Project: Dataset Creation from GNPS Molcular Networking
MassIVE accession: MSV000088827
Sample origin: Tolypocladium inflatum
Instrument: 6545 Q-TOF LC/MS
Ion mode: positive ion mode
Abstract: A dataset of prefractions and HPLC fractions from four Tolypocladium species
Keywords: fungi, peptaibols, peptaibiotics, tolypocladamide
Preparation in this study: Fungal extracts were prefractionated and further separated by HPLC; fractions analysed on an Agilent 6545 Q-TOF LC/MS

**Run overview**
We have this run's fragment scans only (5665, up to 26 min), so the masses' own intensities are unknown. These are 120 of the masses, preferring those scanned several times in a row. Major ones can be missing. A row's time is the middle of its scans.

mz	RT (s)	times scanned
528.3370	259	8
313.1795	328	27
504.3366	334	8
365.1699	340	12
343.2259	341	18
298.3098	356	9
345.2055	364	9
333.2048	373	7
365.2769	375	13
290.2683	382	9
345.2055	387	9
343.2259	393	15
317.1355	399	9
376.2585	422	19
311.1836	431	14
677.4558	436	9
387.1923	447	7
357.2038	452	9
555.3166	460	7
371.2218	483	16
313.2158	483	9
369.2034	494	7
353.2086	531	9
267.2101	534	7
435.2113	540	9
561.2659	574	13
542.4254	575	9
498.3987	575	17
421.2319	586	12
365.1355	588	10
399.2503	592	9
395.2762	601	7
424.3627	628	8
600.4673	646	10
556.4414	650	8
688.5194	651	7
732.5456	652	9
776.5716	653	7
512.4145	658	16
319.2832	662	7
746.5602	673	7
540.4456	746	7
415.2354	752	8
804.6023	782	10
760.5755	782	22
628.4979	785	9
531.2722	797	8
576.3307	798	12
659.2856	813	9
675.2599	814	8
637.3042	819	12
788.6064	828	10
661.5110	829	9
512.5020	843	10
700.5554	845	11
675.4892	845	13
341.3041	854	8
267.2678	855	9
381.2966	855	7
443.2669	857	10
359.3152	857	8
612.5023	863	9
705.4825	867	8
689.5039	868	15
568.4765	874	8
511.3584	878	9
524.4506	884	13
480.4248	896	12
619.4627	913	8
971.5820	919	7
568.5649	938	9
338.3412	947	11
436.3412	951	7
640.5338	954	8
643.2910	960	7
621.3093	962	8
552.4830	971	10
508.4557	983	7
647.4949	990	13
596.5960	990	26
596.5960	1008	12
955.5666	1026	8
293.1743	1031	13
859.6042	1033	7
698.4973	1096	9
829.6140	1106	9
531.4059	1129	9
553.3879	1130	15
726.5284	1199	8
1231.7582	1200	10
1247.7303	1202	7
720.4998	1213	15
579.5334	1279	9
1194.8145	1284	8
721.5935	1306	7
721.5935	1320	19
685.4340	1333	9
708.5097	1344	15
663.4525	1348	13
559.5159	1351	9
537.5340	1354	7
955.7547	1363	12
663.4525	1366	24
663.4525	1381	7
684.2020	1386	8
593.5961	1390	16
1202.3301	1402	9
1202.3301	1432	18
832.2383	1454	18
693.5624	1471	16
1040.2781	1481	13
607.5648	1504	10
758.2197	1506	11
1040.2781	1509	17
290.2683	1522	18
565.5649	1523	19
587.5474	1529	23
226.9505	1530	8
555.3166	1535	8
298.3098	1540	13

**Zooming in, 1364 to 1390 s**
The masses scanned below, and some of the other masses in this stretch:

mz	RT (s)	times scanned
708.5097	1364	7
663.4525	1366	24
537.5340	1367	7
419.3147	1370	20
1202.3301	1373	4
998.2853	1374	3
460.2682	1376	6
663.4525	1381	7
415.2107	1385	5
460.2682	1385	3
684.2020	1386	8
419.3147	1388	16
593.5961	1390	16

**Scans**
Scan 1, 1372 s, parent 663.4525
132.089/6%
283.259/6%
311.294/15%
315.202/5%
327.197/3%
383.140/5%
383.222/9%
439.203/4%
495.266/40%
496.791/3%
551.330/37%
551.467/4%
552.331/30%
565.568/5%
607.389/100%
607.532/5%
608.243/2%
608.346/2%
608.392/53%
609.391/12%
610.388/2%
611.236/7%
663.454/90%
Likely Tris(2,4-di-tert-butylphenyl)phosphate, CC(C)(C)c1ccc(OP(=O)(Oc2ccc(C(C)(C)C)cc2C(C)(C)C)Oc2ccc(C(C)(C)C)cc2C(C)(C)C)c(C(C)(C)C)c1 (C42H63O4P, [M+H]+). Likely class: Organic phosphoric acids and derivatives. A better scan would help confirm this.
Candidates for C42H63O4P [M+H]+, with the chance of each: Tris(2,4-di-tert-butylphenyl)phosphate, CC(C)(C)c1ccc(OP(=O)(Oc2ccc(C(C)(C)C)cc2C(C)(C)C)Oc2ccc(C(C)(C)C)cc2C(C)(C)C)c(C(C)(C)C)c1 0.77 | tris(3,5-ditert-butylphenyl) phosphate, CC(C)(C)c1cc(OP(=O)(Oc2cc(C(C)(C)C)cc(C(C)(C)C)c2)Oc2cc(C(C)(C)C)cc(C(C)(C)C)c2)cc(C(C)(C)C)c1 0.03 | other 0.20

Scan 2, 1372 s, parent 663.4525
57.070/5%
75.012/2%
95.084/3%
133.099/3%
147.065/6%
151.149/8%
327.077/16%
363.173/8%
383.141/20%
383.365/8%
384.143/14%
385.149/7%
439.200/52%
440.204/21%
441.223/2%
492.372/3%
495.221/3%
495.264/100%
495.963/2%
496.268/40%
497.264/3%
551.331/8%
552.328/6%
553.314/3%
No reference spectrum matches. No confident formula. Low-mass fragments fit 151.149 C11H19+, 57.070 C4H9+.

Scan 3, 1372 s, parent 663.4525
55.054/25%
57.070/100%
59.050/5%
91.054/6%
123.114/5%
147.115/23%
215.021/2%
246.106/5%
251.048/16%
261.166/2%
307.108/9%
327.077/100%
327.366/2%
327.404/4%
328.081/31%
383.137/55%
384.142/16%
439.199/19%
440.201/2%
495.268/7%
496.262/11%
Tentatively Tris(2,4-di-tert-butylphenyl)phosphate, CC(C)(C)c1ccc(OP(=O)(Oc2ccc(C(C)(C)C)cc2C(C)(C)C)Oc2ccc(C(C)(C)C)cc2C(C)(C)C)c(C(C)(C)C)c1 or a related isomer (C42H63O4P, [M+H]+). A better scan would help confirm this.
Candidates for C42H63O4P [M+H]+, with the chance of each: Tris(2,4-di-tert-butylphenyl)phosphate, CC(C)(C)c1ccc(OP(=O)(Oc2ccc(C(C)(C)C)cc2C(C)(C)C)Oc2ccc(C(C)(C)C)cc2C(C)(C)C)c(C(C)(C)C)c1 0.19 | tris(2,3-ditert-butylphenyl) phosphate, CC(C)(C)c1cccc(OP(=O)(Oc2cccc(C(C)(C)C)c2C(C)(C)C)Oc2cccc(C(C)(C)C)c2C(C)(C)C)c1C(C)(C)C 0.05 | tris(2,5-ditert-butylphenyl) phosphate, CC(C)(C)c1ccc(C(C)(C)C)c(OP(=O)(Oc2cc(C(C)(C)C)ccc2C(C)(C)C)Oc2cc(C(C)(C)C)ccc2C(C)(C)C)c1 0.04 | tris(2,6-ditert-butylphenyl) phosphate, CC(C)(C)c1cccc(C(C)(C)C)c1OP(=O)(Oc1c(C(C)(C)C)cccc1C(C)(C)C)Oc1c(C(C)(C)C)cccc1C(C)(C)C 0.04 | other 0.68

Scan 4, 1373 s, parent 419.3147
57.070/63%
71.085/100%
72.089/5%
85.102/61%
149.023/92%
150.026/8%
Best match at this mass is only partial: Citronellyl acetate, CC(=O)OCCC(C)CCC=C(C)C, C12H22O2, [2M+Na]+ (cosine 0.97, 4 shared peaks). Tentative formulas, best first: C26H43O4+, score 0.86. Low-mass fragments fit 85.102 C6H13+, 71.085 C5H11+, 57.070 C4H9+.

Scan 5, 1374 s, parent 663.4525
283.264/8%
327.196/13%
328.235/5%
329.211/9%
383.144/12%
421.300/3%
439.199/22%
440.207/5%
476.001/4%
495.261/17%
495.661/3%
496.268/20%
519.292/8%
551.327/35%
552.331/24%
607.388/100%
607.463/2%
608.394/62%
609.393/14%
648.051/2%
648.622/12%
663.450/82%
Composition C42H64O4P+; not identified further. A better scan would help confirm this.

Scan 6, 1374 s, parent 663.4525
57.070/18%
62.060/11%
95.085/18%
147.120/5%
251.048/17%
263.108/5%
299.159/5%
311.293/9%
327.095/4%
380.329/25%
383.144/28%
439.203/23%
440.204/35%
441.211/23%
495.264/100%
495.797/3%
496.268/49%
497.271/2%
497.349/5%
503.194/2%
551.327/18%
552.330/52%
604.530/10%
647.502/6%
Tentatively Tris(2,4-di-tert-butylphenyl)phosphate, CC(C)(C)c1ccc(OP(=O)(Oc2ccc(C(C)(C)C)cc2C(C)(C)C)Oc2ccc(C(C)(C)C)cc2C(C)(C)C)c(C(C)(C)C)c1 or a related isomer (C42H63O4P, [M+H]+).

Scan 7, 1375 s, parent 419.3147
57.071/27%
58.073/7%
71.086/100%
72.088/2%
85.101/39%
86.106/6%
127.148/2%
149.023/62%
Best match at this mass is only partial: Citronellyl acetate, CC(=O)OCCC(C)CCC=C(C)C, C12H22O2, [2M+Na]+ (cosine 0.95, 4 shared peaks). Tentative formulas, best first: C26H43O4+, score 0.86. Top candidate: [M+H]+ of C26H42O4. Low-mass fragments fit 85.101 C6H13+, 71.086 C5H11+, 57.071 C4H9+.

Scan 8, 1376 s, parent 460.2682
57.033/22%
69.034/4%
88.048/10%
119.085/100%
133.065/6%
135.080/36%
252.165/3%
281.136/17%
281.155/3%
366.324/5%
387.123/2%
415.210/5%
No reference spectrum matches. No confident formula. Low-mass fragments fit 119.085 C9H11+, 57.033 C3H5O+.

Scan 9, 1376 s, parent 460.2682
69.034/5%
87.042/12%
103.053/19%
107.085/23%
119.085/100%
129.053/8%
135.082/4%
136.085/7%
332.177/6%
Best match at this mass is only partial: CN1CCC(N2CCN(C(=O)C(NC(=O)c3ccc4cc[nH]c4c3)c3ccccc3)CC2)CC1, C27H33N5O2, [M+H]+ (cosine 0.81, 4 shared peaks). No confident formula. Low-mass fragments fit 119.085 C9H11+, 107.085 C8H11+, 69.034 C4H5O+.

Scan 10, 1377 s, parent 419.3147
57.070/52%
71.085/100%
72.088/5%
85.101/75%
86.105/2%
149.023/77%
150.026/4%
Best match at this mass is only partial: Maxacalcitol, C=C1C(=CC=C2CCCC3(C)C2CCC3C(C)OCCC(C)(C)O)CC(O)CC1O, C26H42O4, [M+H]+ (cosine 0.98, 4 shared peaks). Tentative formulas, best first: C26H43O4+, score 0.81. Low-mass fragments fit 85.101 C6H13+, 71.085 C5H11+, 57.070 C4H9+.

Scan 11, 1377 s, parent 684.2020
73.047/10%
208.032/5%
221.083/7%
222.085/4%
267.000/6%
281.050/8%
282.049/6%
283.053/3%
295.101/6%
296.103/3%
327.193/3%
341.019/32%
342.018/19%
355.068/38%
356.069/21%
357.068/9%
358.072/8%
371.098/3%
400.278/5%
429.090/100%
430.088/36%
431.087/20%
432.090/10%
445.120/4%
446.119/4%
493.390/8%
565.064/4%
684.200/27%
Likely siloxane background ion. A better scan would help confirm this.

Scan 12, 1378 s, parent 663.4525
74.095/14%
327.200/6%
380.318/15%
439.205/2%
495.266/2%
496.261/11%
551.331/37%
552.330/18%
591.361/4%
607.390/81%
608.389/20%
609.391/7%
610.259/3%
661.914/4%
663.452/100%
Likely formula C42H63O4P ([M+H]+, ion C42H64O4P+). A better scan would help confirm this.
Candidates for C42H63O4P [M+H]+, with the chance of each: Tris(2,4-di-tert-butylphenyl)phosphate, CC(C)(C)c1ccc(OP(=O)(Oc2ccc(C(C)(C)C)cc2C(C)(C)C)Oc2ccc(C(C)(C)C)cc2C(C)(C)C)c(C(C)(C)C)c1 0.15 | other 0.85

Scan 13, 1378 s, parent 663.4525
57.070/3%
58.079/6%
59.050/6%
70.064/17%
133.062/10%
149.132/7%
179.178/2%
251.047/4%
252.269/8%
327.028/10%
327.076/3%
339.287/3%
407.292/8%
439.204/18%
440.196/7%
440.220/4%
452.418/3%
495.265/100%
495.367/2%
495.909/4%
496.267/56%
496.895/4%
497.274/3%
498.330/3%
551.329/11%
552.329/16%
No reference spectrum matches. No confident formula. Low-mass fragments fit 149.132 C11H17+, 59.050 C3H7O+.

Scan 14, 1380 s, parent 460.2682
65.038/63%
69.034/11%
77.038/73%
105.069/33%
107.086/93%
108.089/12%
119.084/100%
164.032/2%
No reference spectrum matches. No confident formula. Low-mass fragments fit 107.086 C8H11+, 105.069 C8H9+, 77.038 C6H5+, 69.034 C4H5O+, 65.038 C5H5+.

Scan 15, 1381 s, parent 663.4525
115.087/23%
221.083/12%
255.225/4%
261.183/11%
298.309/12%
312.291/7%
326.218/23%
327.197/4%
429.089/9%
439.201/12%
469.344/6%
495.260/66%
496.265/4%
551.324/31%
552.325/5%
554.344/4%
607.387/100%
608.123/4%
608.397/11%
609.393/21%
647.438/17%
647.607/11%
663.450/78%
Likely formula C42H63O4P ([M+H]+, ion C42H64O4P+).

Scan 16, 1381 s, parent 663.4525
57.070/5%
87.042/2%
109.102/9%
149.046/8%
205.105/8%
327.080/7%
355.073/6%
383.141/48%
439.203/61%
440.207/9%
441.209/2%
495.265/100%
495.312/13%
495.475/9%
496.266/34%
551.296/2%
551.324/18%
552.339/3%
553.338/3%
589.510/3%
Likely Tris(2,4-di-tert-butylphenyl)phosphate, CC(C)(C)c1ccc(OP(=O)(Oc2ccc(C(C)(C)C)cc2C(C)(C)C)Oc2ccc(C(C)(C)C)cc2C(C)(C)C)c(C(C)(C)C)c1 (C42H63O4P, [M+H]+).
Candidates for C42H63O4P [M+H]+, with the chance of each: Tris(2,4-di-tert-butylphenyl)phosphate, CC(C)(C)c1ccc(OP(=O)(Oc2ccc(C(C)(C)C)cc2C(C)(C)C)Oc2ccc(C(C)(C)C)cc2C(C)(C)C)c(C(C)(C)C)c1 0.79 | other 0.21

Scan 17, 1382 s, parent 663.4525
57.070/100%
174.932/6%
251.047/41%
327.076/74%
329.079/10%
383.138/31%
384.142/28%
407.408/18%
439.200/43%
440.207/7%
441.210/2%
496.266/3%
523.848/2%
Tentatively Tris(2,4-di-tert-butylphenyl)phosphate, CC(C)(C)c1ccc(OP(=O)(Oc2ccc(C(C)(C)C)cc2C(C)(C)C)Oc2ccc(C(C)(C)C)cc2C(C)(C)C)c(C(C)(C)C)c1 or a related isomer (C42H63O4P, [M+H]+). A better scan would help confirm this.
Candidates for C42H63O4P [M+H]+, with the chance of each: Tris(2,4-di-tert-butylphenyl)phosphate, CC(C)(C)c1ccc(OP(=O)(Oc2ccc(C(C)(C)C)cc2C(C)(C)C)Oc2ccc(C(C)(C)C)cc2C(C)(C)C)c(C(C)(C)C)c1 0.19 | tris(2,3-ditert-butylphenyl) phosphate, CC(C)(C)c1cccc(OP(=O)(Oc2cccc(C(C)(C)C)c2C(C)(C)C)Oc2cccc(C(C)(C)C)c2C(C)(C)C)c1C(C)(C)C 0.05 | tris(2,5-ditert-butylphenyl) phosphate, CC(C)(C)c1ccc(C(C)(C)C)c(OP(=O)(Oc2cc(C(C)(C)C)ccc2C(C)(C)C)Oc2cc(C(C)(C)C)ccc2C(C)(C)C)c1 0.04 | tris(2,6-ditert-butylphenyl) phosphate, CC(C)(C)c1cccc(C(C)(C)C)c1OP(=O)(Oc1c(C(C)(C)C)cccc1C(C)(C)C)Oc1c(C(C)(C)C)cccc1C(C)(C)C 0.04 | other 0.68

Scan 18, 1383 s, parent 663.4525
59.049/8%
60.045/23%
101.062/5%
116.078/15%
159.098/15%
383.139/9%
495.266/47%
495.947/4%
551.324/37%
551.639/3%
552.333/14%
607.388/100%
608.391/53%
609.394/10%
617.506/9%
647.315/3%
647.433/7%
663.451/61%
Likely formula C42H63O4P ([M+H]+, ion C42H64O4P+). A better scan would help confirm this.
Candidates for C42H63O4P [M+H]+, with the chance of each: Tris(2,4-di-tert-butylphenyl)phosphate, CC(C)(C)c1ccc(OP(=O)(Oc2ccc(C(C)(C)C)cc2C(C)(C)C)Oc2ccc(C(C)(C)C)cc2C(C)(C)C)c(C(C)(C)C)c1 0.15 | other 0.85

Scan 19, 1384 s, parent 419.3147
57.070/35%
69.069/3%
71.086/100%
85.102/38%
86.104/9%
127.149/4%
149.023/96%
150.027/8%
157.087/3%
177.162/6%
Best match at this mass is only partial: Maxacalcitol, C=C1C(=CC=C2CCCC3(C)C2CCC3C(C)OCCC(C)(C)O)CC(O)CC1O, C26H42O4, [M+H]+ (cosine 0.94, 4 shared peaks). Tentative formulas, best first: C26H43O4+, score 0.87. Top candidate: [M+H]+ of C26H42O4. Low-mass fragments fit 85.102 C6H13+, 71.086 C5H11+, 57.070 C4H9+.

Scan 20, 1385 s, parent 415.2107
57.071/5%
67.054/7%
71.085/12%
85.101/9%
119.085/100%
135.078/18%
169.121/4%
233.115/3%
Tentative composition C24H31O6+.
Candidates, with the chance of each: Dimethyldibenzylidene sorbitol, Cc1ccc(C2OC3COC(c4ccc(C)c(C)c4)OC3C(C(O)CO)O2)cc1C as [M+H]+ 0.16 | CCc1ccc(C2OC3COC(c4ccc(CC)cc4)OC3C(C(O)CO)O2)cc1 as [M+H]+ 0.14 | Schizandrin, COc1cc2c(c(OC)c1OC)-c1c(cc(OC)c(OC)c1OC)CC(C)(O)C(C)C2 as [M+H-H2O]+ 0.06 | other 0.64

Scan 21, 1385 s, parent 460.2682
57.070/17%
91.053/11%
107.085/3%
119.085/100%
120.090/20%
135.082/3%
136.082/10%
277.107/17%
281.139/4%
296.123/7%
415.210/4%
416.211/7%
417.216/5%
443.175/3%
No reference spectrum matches. No confident formula. Low-mass fragments fit 119.085 C9H11+, 57.070 C4H9+.

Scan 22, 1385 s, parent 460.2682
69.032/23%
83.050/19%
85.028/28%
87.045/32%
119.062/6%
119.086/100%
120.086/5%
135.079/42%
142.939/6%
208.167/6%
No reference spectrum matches. No confident formula. Low-mass fragments fit 119.086 C9H11+, 87.045 C4H7O2+, 85.028 C4H5O2+, 83.050 C5H7O+.

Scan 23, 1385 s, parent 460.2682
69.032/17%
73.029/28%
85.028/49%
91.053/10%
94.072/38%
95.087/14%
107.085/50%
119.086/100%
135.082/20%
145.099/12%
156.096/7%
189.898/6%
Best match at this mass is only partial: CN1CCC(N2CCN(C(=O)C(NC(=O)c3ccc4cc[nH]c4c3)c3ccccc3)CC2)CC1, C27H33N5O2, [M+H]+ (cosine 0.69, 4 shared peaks). No confident formula. Low-mass fragments fit 119.086 C9H11+, 107.085 C8H11+, 85.028 C4H5O2+, 73.029 C3H5O2+.

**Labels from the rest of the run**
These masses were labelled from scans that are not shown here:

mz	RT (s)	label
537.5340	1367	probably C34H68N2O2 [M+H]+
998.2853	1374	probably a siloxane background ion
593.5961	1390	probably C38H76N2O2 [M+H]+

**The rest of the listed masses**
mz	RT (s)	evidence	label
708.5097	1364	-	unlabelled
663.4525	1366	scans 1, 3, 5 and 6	likely Tris(2,4-di-tert-butylphenyl)phosphate, C42H63O4P [M+H]+, usually a lab contaminant
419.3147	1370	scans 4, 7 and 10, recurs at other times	unlabelled (perhaps background, or a peak's tail)
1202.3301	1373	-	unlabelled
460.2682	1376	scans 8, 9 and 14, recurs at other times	unlabelled (perhaps background, or a peak's tail)
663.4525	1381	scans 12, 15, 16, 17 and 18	likely Tris(2,4-di-tert-butylphenyl)phosphate, C42H63O4P [M+H]+, usually a lab contaminant
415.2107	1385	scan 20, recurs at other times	tentatively C24H31O6+ (perhaps background, or a peak's tail)
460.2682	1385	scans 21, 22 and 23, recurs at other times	unlabelled (perhaps background, or a peak's tail)
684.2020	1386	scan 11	probably a siloxane background ion
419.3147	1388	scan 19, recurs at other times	unlabelled (perhaps background, or a peak's tail)